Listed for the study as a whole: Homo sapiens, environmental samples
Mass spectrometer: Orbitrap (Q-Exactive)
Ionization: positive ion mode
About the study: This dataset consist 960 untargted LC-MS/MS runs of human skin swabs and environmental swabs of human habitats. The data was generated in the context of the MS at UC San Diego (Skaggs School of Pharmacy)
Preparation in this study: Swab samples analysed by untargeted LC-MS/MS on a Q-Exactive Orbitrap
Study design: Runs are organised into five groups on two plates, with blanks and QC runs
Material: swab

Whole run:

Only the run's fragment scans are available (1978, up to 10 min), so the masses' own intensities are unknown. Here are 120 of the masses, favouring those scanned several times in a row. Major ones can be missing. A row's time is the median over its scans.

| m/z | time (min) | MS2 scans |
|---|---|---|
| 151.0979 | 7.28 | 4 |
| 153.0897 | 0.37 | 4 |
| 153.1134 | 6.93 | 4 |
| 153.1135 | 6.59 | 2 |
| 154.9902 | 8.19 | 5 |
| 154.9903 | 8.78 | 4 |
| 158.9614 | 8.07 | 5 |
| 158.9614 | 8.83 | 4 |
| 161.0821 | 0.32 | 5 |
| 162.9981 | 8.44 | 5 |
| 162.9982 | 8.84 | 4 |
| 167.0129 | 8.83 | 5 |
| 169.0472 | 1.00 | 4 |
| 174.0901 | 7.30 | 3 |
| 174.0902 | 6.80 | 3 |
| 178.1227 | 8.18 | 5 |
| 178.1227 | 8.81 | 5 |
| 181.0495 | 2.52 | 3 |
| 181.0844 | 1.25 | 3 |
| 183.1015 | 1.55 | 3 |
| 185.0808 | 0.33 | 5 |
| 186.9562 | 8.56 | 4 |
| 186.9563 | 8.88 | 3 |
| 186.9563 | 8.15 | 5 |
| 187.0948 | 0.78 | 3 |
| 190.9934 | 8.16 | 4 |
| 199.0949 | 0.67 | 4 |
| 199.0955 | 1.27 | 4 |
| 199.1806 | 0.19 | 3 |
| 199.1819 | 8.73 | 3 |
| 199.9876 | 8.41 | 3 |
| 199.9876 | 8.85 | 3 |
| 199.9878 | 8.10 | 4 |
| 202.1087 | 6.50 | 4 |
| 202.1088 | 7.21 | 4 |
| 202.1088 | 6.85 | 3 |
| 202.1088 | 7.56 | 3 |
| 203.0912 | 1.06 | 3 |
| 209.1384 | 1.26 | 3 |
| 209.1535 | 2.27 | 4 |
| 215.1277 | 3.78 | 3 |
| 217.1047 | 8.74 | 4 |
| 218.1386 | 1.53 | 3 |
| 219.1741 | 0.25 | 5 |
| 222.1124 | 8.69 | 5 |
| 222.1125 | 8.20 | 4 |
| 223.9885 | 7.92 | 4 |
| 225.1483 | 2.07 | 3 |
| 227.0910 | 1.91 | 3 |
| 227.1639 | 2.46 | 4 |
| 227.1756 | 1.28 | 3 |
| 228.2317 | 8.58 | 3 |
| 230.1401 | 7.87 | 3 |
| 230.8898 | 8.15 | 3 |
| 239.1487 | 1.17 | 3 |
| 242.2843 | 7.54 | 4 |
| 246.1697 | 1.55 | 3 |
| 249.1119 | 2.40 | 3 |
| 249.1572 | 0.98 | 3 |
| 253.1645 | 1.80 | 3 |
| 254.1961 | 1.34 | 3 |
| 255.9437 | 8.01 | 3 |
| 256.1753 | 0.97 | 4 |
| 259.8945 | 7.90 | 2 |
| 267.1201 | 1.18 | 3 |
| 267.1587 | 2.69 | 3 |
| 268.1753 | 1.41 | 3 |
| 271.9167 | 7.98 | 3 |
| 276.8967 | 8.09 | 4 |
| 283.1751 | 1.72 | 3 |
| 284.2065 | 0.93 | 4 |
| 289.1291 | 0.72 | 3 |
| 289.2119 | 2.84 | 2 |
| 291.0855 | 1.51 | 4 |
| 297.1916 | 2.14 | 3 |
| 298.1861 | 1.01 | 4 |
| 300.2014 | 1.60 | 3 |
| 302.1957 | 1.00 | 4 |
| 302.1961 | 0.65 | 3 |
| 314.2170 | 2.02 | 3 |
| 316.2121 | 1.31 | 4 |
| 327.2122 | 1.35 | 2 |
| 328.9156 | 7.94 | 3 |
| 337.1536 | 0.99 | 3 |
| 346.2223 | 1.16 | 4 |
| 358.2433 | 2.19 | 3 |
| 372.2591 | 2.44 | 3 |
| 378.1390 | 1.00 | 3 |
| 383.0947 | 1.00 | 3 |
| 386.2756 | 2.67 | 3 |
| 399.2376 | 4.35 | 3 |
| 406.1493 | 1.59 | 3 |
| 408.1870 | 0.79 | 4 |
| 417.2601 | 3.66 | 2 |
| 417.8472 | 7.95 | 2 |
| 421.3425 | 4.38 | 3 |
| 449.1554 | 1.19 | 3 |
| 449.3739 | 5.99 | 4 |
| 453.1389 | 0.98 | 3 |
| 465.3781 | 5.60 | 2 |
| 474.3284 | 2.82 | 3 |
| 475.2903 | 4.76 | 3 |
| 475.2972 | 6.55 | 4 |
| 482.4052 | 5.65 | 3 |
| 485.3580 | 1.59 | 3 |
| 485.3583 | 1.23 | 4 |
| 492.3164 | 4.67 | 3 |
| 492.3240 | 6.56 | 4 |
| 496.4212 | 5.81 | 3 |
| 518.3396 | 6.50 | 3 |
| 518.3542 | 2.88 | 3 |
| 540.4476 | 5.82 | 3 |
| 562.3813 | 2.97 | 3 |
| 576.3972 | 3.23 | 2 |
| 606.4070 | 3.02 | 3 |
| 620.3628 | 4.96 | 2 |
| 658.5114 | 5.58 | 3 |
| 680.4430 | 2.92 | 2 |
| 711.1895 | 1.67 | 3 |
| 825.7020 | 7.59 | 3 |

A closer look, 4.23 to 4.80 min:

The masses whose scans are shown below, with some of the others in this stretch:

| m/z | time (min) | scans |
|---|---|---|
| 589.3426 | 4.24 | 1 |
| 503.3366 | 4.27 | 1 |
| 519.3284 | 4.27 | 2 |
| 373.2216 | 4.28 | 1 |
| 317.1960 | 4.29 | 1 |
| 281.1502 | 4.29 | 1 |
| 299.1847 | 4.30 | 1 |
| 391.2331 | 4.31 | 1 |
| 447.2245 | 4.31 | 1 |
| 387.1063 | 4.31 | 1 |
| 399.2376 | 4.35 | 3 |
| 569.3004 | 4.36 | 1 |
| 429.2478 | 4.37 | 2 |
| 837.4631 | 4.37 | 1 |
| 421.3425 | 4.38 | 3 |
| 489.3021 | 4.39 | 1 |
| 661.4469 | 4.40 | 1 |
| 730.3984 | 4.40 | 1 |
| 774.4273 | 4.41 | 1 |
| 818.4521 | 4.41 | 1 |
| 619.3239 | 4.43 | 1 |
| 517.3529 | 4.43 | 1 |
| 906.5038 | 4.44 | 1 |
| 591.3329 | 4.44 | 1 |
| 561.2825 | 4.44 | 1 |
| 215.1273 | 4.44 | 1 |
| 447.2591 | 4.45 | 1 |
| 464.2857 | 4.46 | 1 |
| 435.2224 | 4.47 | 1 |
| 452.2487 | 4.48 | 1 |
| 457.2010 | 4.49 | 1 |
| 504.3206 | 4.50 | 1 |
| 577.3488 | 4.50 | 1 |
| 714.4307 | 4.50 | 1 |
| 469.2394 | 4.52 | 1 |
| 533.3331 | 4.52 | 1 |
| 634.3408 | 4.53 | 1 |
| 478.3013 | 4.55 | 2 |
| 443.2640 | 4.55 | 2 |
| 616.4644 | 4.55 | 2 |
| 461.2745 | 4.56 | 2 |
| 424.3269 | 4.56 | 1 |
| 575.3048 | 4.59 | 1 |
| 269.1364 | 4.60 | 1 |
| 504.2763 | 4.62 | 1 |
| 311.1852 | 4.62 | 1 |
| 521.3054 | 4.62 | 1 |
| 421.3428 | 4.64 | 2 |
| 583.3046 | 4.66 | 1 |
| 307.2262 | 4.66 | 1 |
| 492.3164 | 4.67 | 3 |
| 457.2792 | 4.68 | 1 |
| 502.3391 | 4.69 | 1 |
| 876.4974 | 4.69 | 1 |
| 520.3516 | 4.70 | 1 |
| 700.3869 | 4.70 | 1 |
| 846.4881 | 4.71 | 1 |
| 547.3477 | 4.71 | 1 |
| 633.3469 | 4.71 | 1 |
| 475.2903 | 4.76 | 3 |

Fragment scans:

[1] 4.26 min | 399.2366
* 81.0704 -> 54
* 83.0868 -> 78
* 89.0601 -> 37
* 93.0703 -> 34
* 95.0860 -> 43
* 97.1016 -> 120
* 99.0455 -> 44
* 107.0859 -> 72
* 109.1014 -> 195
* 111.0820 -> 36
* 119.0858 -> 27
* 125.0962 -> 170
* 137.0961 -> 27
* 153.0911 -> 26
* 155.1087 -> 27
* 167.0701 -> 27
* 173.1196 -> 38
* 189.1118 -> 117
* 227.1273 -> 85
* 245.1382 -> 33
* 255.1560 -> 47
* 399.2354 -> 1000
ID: By mass alone: 137.0961 C9H13O+, 125.0962 C8H13O+, 119.0858 C9H11+, 109.1014 C8H13+, 107.0859 C8H11+, 97.1016 C7H13+, 95.0860 C7H11+, 93.0703 C7H9+, 89.0601 C4H9O2+, 81.0704 C6H9+. Often a marker: 89.0601 (polyethylene glycol unit); isomers are possible. Candidate ion formulas, none certain: C21H35O7+ 0.14. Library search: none.

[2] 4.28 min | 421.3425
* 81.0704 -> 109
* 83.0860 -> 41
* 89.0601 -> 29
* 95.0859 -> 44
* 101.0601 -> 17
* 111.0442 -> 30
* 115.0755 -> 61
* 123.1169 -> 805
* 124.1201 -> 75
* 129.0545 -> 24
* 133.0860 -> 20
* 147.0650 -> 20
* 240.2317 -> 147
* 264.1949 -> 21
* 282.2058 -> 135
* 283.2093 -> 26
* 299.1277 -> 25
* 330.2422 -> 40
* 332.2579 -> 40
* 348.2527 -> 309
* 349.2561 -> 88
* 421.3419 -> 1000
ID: By mass alone: 123.1169 C9H15+, 115.0755 C6H11O2+, 95.0859 C7H11+, 83.0860 C6H11+, 81.0704 C6H9+. Formula: undetermined. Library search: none.

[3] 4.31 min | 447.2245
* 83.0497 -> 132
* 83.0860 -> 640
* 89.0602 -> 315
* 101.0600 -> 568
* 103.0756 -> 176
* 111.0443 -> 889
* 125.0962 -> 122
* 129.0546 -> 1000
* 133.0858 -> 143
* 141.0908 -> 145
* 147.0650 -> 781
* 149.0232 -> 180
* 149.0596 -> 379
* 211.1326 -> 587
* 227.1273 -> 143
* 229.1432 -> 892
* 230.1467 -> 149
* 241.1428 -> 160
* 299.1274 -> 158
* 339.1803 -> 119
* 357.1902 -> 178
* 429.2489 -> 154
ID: By mass alone: 149.0232 C8H5O3+, 141.0908 C8H13O2+, 129.0546 C6H9O3+, 125.0962 C8H13O+, 111.0443 C6H7O2+, 103.0756 C5H11O2+, 101.0600 C5H9O2+, 89.0602 C4H9O2+, 83.0860 C6H11+, 83.0497 C5H7O+. Often a marker: 149.0232 (phthalate), 89.0602 (polyethylene glycol unit); isomers are possible. Formula: undetermined. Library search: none.

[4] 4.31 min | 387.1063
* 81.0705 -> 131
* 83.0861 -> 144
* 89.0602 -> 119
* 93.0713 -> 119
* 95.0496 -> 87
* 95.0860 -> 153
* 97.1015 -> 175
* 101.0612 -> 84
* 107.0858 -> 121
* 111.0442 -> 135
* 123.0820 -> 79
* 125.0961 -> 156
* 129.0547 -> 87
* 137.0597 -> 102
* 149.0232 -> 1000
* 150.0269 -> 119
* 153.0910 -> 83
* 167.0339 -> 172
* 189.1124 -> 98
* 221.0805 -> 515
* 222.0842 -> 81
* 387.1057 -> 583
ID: By mass alone: 149.0232 C8H5O3+, 129.0547 C6H9O3+, 125.0961 C8H13O+, 111.0442 C6H7O2+, 107.0858 C8H11+, 97.1015 C7H13+, 95.0860 C7H11+, 95.0496 C6H7O+, 89.0602 C4H9O2+, 83.0861 C6H11+, 81.0705 C6H9+. Often a marker: 149.0232 (phthalate); isomers are possible. Candidate ion formulas, none certain: C20H19O8+ 0.28. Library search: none.

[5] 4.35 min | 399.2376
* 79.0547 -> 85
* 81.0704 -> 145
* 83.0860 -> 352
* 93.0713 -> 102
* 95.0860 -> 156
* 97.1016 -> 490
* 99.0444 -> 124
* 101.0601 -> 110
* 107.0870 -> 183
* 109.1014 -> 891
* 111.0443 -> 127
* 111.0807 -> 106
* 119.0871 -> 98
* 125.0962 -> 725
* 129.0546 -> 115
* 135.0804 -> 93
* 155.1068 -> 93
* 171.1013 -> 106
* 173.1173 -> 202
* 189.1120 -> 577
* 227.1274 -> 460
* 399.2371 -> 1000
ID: C21H35O7+; most likely C21H34O7 as [M+H]+. No structure assigned. (p = 0.72).
Assigned peaks: m/z 399.2371 C21H35O7+ (precursor); m/z 227.1274 C12H19O4+ loss of C9H16O3; m/z 189.1120 C9H17O4+; m/z 173.1173 C9H17O3+; m/z 171.1013 C9H15O3+; m/z 155.1068 C9H15O2+; m/z 135.0804 C9H11O+; m/z 129.0546 C6H9O3+; m/z 125.0962 C8H13O+; m/z 111.0807 C7H11O+; m/z 111.0443 C6H7O2+; m/z 109.1014 C8H13+; m/z 101.0601 C5H9O2+; m/z 99.0444 C5H7O2+; m/z 97.1016 C7H13+; m/z 95.0860 C7H11+; m/z 83.0860 C6H11+; m/z 81.0704 C6H9+; m/z 79.0547 C6H7+

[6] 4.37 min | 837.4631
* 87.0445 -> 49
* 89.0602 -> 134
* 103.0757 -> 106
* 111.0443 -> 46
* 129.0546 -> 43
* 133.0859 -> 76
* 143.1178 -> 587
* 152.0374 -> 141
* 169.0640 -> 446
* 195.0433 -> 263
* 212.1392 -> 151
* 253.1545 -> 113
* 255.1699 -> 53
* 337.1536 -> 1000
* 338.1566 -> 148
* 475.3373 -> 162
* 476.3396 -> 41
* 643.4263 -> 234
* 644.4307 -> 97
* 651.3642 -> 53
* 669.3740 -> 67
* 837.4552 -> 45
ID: By mass alone: 143.1178 C7H15N2O+, 103.0757 C5H11O2+, 89.0602 C4H9O2+. Formula: undetermined. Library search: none.

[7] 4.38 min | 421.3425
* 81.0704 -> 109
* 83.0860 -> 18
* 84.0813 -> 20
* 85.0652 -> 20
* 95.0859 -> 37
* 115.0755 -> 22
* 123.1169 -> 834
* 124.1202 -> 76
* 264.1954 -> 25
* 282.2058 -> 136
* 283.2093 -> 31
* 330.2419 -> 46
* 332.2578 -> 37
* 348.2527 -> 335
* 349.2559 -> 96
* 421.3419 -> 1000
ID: By mass alone: 123.1169 C9H15+, 81.0704 C6H9+. Formula: undetermined. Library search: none.

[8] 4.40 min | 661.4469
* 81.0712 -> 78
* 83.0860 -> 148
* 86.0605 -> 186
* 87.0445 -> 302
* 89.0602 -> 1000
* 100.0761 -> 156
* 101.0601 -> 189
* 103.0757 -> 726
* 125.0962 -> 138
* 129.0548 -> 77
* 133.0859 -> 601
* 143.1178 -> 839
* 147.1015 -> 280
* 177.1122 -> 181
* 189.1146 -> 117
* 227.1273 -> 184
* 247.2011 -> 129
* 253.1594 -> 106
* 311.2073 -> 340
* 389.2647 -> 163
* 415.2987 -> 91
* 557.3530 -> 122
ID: By mass alone: 147.1015 C7H15O3+, 143.1178 C7H15N2O+, 129.0548 C6H9O3+, 125.0962 C8H13O+, 103.0757 C5H11O2+, 101.0601 C5H9O2+, 100.0761 C5H10NO+, 89.0602 C4H9O2+, 87.0445 C4H7O2+, 86.0605 C4H8NO+, 83.0860 C6H11+. Often a marker: 89.0602 (polyethylene glycol unit); isomers are possible. Formula: undetermined. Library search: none.

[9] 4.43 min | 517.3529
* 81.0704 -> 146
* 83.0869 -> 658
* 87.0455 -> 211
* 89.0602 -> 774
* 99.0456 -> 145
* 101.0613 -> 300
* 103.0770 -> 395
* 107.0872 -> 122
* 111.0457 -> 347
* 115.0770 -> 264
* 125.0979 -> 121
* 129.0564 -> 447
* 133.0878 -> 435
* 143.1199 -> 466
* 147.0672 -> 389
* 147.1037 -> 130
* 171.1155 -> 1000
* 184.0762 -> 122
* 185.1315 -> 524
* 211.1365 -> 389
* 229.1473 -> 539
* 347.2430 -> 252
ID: By mass alone: 147.0672 C7H7N4+, 89.0602 C4H9O2+, 81.0704 C6H9+. Often a marker: 89.0602 (polyethylene glycol unit); isomers are possible. Formula: undetermined. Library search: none.

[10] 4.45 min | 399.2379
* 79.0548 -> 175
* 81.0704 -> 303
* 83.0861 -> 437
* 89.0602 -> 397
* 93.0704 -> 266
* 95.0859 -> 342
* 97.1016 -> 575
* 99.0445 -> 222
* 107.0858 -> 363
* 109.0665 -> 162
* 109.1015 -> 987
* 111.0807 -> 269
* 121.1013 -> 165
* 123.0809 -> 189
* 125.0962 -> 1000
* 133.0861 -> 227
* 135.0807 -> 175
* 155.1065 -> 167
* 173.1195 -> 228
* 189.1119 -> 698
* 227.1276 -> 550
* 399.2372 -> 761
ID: C21H35O7+; most likely C21H34O7 as [M+H]+. No structure assigned. (p = 0.70).
Assigned peaks: m/z 399.2372 C21H35O7+ (precursor); m/z 227.1276 C12H19O4+ loss of C9H16O3; m/z 189.1119 C9H17O4+; m/z 155.1065 C9H15O2+; m/z 135.0807 C9H11O+; m/z 125.0962 C8H13O+; m/z 123.0809 C8H11O+; m/z 121.1013 C9H13+; m/z 111.0807 C7H11O+; m/z 109.1015 C8H13+; m/z 107.0858 C8H11+; m/z 99.0445 C5H7O2+; m/z 97.1016 C7H13+; m/z 95.0859 C7H11+; m/z 93.0704 C7H9+; m/z 89.0602 C4H9O2+; m/z 83.0861 C6H11+; m/z 81.0704 C6H9+; m/z 79.0548 C6H7+

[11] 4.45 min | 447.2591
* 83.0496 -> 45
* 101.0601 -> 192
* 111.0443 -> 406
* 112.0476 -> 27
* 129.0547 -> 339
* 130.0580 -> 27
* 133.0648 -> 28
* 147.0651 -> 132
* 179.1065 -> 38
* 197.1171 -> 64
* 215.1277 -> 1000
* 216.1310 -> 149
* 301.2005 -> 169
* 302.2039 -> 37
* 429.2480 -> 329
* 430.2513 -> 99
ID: C22H39O9+; most likely C22H38O9 as [M+H]+. No structure assigned. (p = 0.96). Class: Carboxylic acids and derivatives.
Assigned peaks: m/z 429.2480 C22H37O8+ loss of H2O; m/z 301.2005 C16H29O5+ loss of C6H10O4; m/z 215.1277 C11H19O4+; m/z 197.1171 C11H17O3+; m/z 147.0651 C6H11O4+; m/z 129.0547 C6H9O3+; m/z 111.0443 C6H7O2+; m/z 101.0601 C5H9O2+; m/z 83.0496 C5H7O+

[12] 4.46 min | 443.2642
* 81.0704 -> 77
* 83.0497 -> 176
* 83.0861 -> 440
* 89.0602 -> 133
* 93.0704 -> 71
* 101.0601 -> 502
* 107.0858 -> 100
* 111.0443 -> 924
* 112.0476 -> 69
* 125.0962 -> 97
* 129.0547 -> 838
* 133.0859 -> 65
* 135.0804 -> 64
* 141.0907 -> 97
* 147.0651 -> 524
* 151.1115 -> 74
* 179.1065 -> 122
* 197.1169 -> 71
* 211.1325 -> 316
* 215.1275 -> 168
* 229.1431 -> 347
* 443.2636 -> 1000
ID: Composition C23H39O8+; not identified further. A better scan would help confirm this. (p = 0.97).
Assigned peaks: m/z 443.2636 C23H39O8+ (precursor); m/z 229.1431 C12H21O4+; m/z 215.1275 C11H19O4+; m/z 211.1325 C12H19O3+; m/z 197.1169 C11H17O3+; m/z 179.1065 C11H15O2+; m/z 151.1115 C10H15O+; m/z 147.0651 C6H11O4+; m/z 141.0907 C8H13O2+; m/z 135.0804 C9H11O+; m/z 129.0547 C6H9O3+; m/z 125.0962 C8H13O+; m/z 111.0443 C6H7O2+; m/z 107.0858 C8H11+; m/z 101.0601 C5H9O2+; m/z 93.0704 C7H9+; m/z 89.0602 C4H9O2+; m/z 83.0861 C6H11+; m/z 83.0497 C5H7O+; m/z 81.0704 C6H9+

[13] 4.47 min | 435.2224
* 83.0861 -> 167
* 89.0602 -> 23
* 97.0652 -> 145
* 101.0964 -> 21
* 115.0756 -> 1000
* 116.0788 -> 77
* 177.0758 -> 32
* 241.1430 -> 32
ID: Composition C20H35O10+; not identified further. Another ion of the same compound would help confirm this. (p = 0.94).
Assigned peaks: m/z 115.0756 C6H11O2+; m/z 97.0652 C6H9O+; m/z 83.0861 C6H11+

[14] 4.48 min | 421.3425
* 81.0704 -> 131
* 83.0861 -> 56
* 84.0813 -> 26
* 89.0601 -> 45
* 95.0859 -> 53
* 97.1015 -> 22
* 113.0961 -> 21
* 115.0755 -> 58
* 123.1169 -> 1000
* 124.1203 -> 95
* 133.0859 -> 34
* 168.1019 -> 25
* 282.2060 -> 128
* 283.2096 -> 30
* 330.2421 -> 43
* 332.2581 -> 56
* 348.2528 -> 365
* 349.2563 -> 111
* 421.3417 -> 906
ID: Candidate ion formulas, none certain: C25H45N2O3+ 0.63. Top candidate: [M+H]+ of C25H44N2O3. If C25H45N2O3+: peaks explained: 348.2528 C21H34NO3+, 332.2581 C21H34NO2+, 282.2060 C16H28NO3+, 123.1169 C9H15+, 115.0755 C6H11O2+, 95.0859 C7H11+, 83.0861 C6H11+, 81.0704 C6H9+. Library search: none.

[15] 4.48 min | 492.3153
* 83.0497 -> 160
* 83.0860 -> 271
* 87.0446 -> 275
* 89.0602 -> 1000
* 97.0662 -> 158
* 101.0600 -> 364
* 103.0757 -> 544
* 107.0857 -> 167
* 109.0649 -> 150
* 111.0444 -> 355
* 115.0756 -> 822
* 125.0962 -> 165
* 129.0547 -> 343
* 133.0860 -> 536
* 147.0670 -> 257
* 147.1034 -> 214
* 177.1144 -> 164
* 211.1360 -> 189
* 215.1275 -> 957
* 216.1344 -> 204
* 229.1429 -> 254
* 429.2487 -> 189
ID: By mass alone: 147.0670 C7H7N4+, 129.0547 C6H9O3+, 125.0962 C8H13O+, 115.0756 C6H11O2+, 111.0444 C6H7O2+, 109.0649 C7H9O+, 107.0857 C8H11+, 103.0757 C5H11O2+, 101.0600 C5H9O2+, 89.0602 C4H9O2+, 87.0446 C4H7O2+, 83.0860 C6H11+, 83.0497 C5H7O+. Often a marker: 89.0602 (polyethylene glycol unit); isomers are possible. Formula: undetermined. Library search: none.

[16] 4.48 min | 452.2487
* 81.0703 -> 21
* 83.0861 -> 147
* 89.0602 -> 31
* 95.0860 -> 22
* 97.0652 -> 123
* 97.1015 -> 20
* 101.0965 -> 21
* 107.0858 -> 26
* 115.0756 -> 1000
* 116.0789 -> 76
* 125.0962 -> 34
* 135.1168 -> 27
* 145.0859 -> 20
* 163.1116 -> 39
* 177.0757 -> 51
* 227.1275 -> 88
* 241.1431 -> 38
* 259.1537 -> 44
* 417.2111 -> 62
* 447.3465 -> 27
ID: C20H38NO10+; most likely C20H34O10 as [M+NH4]+. No structure assigned. (p = 0.96).
Assigned peaks: m/z 259.1537 C13H23O5+ loss of C7H15NO5; m/z 227.1275 C12H19O4+; m/z 177.0757 C7H13O5+; m/z 115.0756 C6H11O2+; m/z 97.0652 C6H9O+; m/z 83.0861 C6H11+

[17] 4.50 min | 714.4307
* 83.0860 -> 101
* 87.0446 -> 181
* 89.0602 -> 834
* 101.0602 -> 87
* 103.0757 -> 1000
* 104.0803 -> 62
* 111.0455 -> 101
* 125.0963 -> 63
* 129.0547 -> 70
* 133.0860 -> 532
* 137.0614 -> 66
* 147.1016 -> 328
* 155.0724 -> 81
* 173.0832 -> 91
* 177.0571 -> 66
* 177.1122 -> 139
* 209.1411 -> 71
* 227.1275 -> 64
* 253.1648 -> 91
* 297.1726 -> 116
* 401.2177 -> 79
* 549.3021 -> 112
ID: By mass alone: 147.1016 C7H15O3+, 129.0547 C6H9O3+, 125.0963 C8H13O+, 103.0757 C5H11O2+, 101.0602 C5H9O2+, 89.0602 C4H9O2+, 87.0446 C4H7O2+, 83.0860 C6H11+. Often a marker: 89.0602 (polyethylene glycol unit); isomers are possible. Formula: undetermined. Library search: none.

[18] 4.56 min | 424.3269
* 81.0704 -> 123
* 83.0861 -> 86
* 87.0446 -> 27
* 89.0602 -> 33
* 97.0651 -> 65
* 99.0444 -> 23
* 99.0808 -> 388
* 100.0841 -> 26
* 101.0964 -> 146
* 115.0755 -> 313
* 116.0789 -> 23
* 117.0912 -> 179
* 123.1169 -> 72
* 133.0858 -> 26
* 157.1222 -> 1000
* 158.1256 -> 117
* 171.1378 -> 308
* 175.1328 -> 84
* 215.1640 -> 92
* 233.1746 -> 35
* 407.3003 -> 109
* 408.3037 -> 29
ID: C21H46NO7+; most likely C21H42O7 as [M+NH4]+. No structure assigned. (p = 0.92).
Assigned peaks: m/z 407.3003 C21H43O7+ loss of NH3; m/z 215.1640 C12H23O3+; m/z 175.1328 C9H19O3+; m/z 171.1378 C10H19O2+; m/z 157.1222 C9H17O2+; m/z 123.1169 C9H15+; m/z 117.0912 C6H13O2+; m/z 115.0755 C6H11O2+; m/z 101.0964 C6H13O+; m/z 99.0808 C6H11O+; m/z 97.0651 C6H9O+; m/z 83.0861 C6H11+; m/z 81.0704 C6H9+
Ranked candidates for C21H42O7 [M+NH4]+: C=CCOCC(C)OCC(C)OCC(C)OCC(C)OCC(C)OCC(C)O (0.17); C=CCOCCCOCCCOCCCOCCCOCCCOCCCO (in silico) (0.04); something else (0.79)

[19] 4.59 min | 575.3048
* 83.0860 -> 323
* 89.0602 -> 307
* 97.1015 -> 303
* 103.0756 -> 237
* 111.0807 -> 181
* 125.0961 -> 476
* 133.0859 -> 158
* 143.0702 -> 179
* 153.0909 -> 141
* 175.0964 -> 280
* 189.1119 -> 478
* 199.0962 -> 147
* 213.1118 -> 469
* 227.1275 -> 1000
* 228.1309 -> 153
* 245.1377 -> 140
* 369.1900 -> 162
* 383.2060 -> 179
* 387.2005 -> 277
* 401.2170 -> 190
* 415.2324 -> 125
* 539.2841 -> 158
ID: Best ion formula, uncertain: C28H47O12+.
Assigned peaks: m/z 415.2324 C21H35O8+ loss of C7H12O4; m/z 401.2170 C20H33O8+ loss of C8H14O4; m/z 383.2060 C20H31O7+ loss of C8H16O5; m/z 227.1275 C12H19O4+; m/z 213.1118 C11H17O4+; m/z 199.0962 C10H15O4+; m/z 189.1119 C9H17O4+; m/z 175.0964 C8H15O4+; m/z 153.0909 C9H13O2+; m/z 143.0702 C7H11O3+; m/z 125.0961 C8H13O+; m/z 111.0807 C7H11O+; m/z 103.0756 C5H11O2+; m/z 97.1015 C7H13+; m/z 89.0602 C4H9O2+; m/z 83.0860 C6H11+

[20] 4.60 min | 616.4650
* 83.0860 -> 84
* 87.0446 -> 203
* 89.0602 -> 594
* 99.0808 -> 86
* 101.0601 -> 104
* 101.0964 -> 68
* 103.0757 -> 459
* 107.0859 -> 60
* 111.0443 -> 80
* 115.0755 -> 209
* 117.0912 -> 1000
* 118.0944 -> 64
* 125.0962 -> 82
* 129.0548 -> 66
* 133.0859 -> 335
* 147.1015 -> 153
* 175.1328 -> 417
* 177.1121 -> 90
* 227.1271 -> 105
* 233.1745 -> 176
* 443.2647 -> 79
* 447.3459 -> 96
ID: [M+NH4]+ of C30H62O11; probably PPG (10), CC(O)COC(C)COC(C)COC(C)COC(C)COC(C)COC(C)COC(C)COC(C)COC(C)CO or a near isomer. (p = 0.85). Class: Organooxygen compounds.
Assigned peaks: m/z 233.1745 C12H25O4+; m/z 175.1328 C9H19O3+; m/z 147.1015 C7H15O3+; m/z 129.0548 C6H9O3+; m/z 125.0962 C8H13O+; m/z 117.0912 C6H13O2+; m/z 115.0755 C6H11O2+; m/z 111.0443 C6H7O2+; m/z 107.0859 C8H11+; m/z 103.0757 C5H11O2+; m/z 101.0964 C6H13O+; m/z 101.0601 C5H9O2+; m/z 99.0808 C6H11O+; m/z 89.0602 C4H9O2+; m/z 87.0446 C4H7O2+; m/z 83.0860 C6H11+
Ranked candidates for C30H62O11 [M+NH4]+: PPG (10), CC(O)COC(C)COC(C)COC(C)COC(C)COC(C)COC(C)COC(C)COC(C)COC(C)CO (0.45); CC(O)COC(C)COC(C)COC(C)COC(C)COCC(C)OCC(C)OCC(C)OCC(C)OCC(C)O (0.05); something else (0.50)

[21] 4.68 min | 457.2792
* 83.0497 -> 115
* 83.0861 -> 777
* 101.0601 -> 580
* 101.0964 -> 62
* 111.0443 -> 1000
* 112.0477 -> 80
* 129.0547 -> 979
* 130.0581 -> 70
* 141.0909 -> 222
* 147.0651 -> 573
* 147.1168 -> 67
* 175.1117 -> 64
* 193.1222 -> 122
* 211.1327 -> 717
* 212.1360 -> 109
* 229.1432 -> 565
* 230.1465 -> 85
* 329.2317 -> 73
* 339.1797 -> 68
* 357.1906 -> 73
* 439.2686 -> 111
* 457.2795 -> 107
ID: Best ion formula, uncertain: C24H41O8+. (p = 0.82).
Assigned peaks: m/z 457.2795 C24H41O8+ (precursor); m/z 439.2686 C24H39O7+ loss of H2O; m/z 357.1906 C18H29O7+ loss of C6H12O; m/z 339.1797 C18H27O6+ loss of C6H14O2; m/z 229.1432 C12H21O4+; m/z 211.1327 C12H19O3+; m/z 193.1222 C12H17O2+; m/z 175.1117 C12H15O+; m/z 147.1168 C11H15+; m/z 147.0651 C6H11O4+; m/z 141.0909 C8H13O2+; m/z 129.0547 C6H9O3+; m/z 111.0443 C6H7O2+; m/z 101.0964 C6H13O+; m/z 101.0601 C5H9O2+; m/z 83.0861 C6H11+; m/z 83.0497 C5H7O+

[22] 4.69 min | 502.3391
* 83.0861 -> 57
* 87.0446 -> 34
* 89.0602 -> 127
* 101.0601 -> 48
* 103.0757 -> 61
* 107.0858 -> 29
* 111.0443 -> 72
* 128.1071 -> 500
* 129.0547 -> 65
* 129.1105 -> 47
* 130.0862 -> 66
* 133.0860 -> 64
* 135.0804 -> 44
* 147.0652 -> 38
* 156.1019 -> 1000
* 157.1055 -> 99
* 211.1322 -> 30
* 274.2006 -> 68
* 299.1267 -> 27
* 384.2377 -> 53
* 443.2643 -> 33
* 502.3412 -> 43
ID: By mass alone: 156.1019 C8H14NO2+, 130.0862 C6H12NO2+, 129.0547 C6H9O3+, 128.1071 C7H14NO+, 111.0443 C6H7O2+, 103.0757 C5H11O2+, 89.0602 C4H9O2+, 83.0861 C6H11+. Formula: undetermined. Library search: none.

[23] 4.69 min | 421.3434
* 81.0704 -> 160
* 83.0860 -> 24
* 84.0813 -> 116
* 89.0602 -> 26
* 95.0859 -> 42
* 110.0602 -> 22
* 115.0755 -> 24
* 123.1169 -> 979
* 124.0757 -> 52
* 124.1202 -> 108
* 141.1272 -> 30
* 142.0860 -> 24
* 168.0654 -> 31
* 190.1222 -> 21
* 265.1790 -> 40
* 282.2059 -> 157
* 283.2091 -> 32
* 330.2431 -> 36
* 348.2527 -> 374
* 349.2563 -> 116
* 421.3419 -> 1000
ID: By mass alone: 124.0757 C7H10NO+, 123.1169 C9H15+, 84.0813 C5H10N+, 81.0704 C6H9+. Formula: undetermined. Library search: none.

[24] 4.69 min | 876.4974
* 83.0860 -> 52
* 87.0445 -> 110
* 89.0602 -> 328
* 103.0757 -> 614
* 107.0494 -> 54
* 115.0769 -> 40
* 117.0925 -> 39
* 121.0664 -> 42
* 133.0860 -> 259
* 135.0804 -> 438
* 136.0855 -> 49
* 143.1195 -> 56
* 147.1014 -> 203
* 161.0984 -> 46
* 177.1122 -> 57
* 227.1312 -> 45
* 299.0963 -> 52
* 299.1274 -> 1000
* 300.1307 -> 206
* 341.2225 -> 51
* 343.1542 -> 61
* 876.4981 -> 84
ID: By mass alone: 147.1014 C7H15O3+, 135.0804 C9H11O+, 107.0494 C7H7O+, 103.0757 C5H11O2+, 89.0602 C4H9O2+, 87.0445 C4H7O2+, 83.0860 C6H11+. Often a marker: 89.0602 (polyethylene glycol unit); isomers are possible. Formula: undetermined. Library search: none.

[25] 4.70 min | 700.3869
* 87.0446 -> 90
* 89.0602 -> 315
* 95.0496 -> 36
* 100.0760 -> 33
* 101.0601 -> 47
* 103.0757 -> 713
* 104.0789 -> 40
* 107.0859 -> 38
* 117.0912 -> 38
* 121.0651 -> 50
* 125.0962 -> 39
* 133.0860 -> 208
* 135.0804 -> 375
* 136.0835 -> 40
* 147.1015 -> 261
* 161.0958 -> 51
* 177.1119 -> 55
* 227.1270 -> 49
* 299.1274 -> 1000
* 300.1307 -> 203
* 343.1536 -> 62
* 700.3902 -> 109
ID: By mass alone: 147.1015 C7H15O3+, 135.0804 C9H11O+, 103.0757 C5H11O2+, 89.0602 C4H9O2+, 87.0446 C4H7O2+. Often a marker: 89.0602 (polyethylene glycol unit); isomers are possible. Formula: undetermined. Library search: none.

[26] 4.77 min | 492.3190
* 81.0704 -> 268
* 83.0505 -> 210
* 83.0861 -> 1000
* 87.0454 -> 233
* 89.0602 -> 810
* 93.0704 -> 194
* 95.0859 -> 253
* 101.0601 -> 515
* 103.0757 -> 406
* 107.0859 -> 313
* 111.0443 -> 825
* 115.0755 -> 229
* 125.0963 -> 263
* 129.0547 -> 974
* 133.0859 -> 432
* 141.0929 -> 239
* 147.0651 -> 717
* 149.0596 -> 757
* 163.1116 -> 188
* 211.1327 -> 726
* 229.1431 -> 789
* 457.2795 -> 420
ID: By mass alone: 163.1116 C11H15O+, 129.0547 C6H9O3+, 125.0963 C8H13O+, 115.0755 C6H11O2+, 111.0443 C6H7O2+, 107.0859 C8H11+, 103.0757 C5H11O2+, 101.0601 C5H9O2+, 95.0859 C7H11+, 93.0704 C7H9+, 89.0602 C4H9O2+, 83.0861 C6H11+, 81.0704 C6H9+. Often a marker: 89.0602 (polyethylene glycol unit); isomers are possible. Formula: undetermined. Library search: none.

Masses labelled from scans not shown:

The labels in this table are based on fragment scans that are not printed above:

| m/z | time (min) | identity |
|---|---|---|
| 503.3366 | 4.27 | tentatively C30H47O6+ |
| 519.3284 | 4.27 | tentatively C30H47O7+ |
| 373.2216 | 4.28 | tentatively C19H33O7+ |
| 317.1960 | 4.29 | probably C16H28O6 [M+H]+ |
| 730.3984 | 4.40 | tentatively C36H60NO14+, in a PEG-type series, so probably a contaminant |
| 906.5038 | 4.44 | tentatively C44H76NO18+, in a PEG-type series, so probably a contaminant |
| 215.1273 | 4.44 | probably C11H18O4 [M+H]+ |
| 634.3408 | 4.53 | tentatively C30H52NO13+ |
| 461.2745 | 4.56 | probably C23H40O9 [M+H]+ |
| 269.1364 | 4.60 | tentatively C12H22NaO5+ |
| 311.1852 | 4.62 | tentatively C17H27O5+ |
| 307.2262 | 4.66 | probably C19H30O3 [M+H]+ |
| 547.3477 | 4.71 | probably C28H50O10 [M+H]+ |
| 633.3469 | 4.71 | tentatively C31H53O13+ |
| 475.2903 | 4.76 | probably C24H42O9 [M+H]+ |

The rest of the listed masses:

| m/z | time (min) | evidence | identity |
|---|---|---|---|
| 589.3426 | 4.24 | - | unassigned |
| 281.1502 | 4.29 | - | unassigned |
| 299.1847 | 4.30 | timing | probably [M+H-H2O]+ of the molecule that gives 317.1960 (C16H28O6) |
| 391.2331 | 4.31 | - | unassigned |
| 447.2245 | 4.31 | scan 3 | unassigned |
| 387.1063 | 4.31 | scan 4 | unassigned |
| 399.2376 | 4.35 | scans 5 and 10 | probably C21H34O7 [M+H]+ |
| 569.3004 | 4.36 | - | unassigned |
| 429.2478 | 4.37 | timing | probably [2M+H]+ of the molecule that gives 215.1273 (C11H18O4) |
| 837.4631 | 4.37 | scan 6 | unassigned |
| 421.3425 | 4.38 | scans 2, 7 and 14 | unassigned |
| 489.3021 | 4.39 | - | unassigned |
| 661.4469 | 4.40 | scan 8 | unassigned |
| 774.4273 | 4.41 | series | probably a PEG-type polymer or detergent, one of a series with steps of C2H4O |
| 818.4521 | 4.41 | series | probably a PEG-type polymer or detergent, one of a series with steps of C2H4O |
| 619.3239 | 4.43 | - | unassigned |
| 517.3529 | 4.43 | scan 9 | unassigned |
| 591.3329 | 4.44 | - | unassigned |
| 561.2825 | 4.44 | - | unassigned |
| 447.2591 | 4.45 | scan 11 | probably C22H38O9 [M+H]+ |
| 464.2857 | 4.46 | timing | probably [M+NH4]+ of the molecule that gives 447.2591 (C22H38O9) |
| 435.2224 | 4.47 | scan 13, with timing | probably [M+H]+ of the molecule that gives 452.2487 (C20H34O10) |
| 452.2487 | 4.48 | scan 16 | probably C20H34O10 [M+NH4]+ |
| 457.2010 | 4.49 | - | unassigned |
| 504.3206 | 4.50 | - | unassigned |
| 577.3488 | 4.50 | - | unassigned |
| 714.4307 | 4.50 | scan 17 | unassigned |
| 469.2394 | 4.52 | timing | probably [M+Na]+ of the molecule that gives 447.2591 (C22H38O9) |
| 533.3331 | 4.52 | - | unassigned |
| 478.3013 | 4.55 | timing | probably [M+NH4]+ of the molecule that gives 461.2745 (C23H40O9) |
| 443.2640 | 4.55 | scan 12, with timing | probably [M+H-H2O]+ of the molecule that gives 461.2745 (C23H40O9) |
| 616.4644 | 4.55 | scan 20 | likely PPG (10) or an isomer, C30H62O11 [M+NH4]+, usually a lab contaminant |
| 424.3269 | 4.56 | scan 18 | probably C21H42O7 [M+NH4]+ |
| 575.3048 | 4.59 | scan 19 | tentatively C28H47O12+ |
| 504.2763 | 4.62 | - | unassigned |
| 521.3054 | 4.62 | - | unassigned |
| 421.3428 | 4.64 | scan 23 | unassigned |
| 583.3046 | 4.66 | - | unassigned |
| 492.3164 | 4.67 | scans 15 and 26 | unassigned |
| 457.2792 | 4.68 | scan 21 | tentatively C24H41O8+ |
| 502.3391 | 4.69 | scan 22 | unassigned |
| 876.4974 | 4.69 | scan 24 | unassigned |
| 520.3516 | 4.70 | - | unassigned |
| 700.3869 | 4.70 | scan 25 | unassigned |
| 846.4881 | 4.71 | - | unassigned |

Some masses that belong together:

- At 4.29 min, 2 masses probably come from one molecule, C16H28O6: 317.1960 [M+H]+ and 299.1847 [M+H-H2O]+.
- At 4.44 min, 2 masses probably come from one molecule, C11H18O4: 215.1273 [M+H]+ and 429.2478 [2M+H]+.
- At 4.45 min, 3 masses probably come from one molecule, C22H38O9: 447.2591 [M+H]+, 469.2394 [M+Na]+ and 464.2857 [M+NH4]+.
- At 4.48 min, 2 masses probably come from one molecule, C20H34O10: 452.2487 [M+NH4]+ and 435.2224 [M+H]+.
- At 4.56 min, 3 masses probably come from one molecule, C23H40O9: 461.2745 [M+H]+, 478.3013 [M+NH4]+ and 443.2640 [M+H-H2O]+.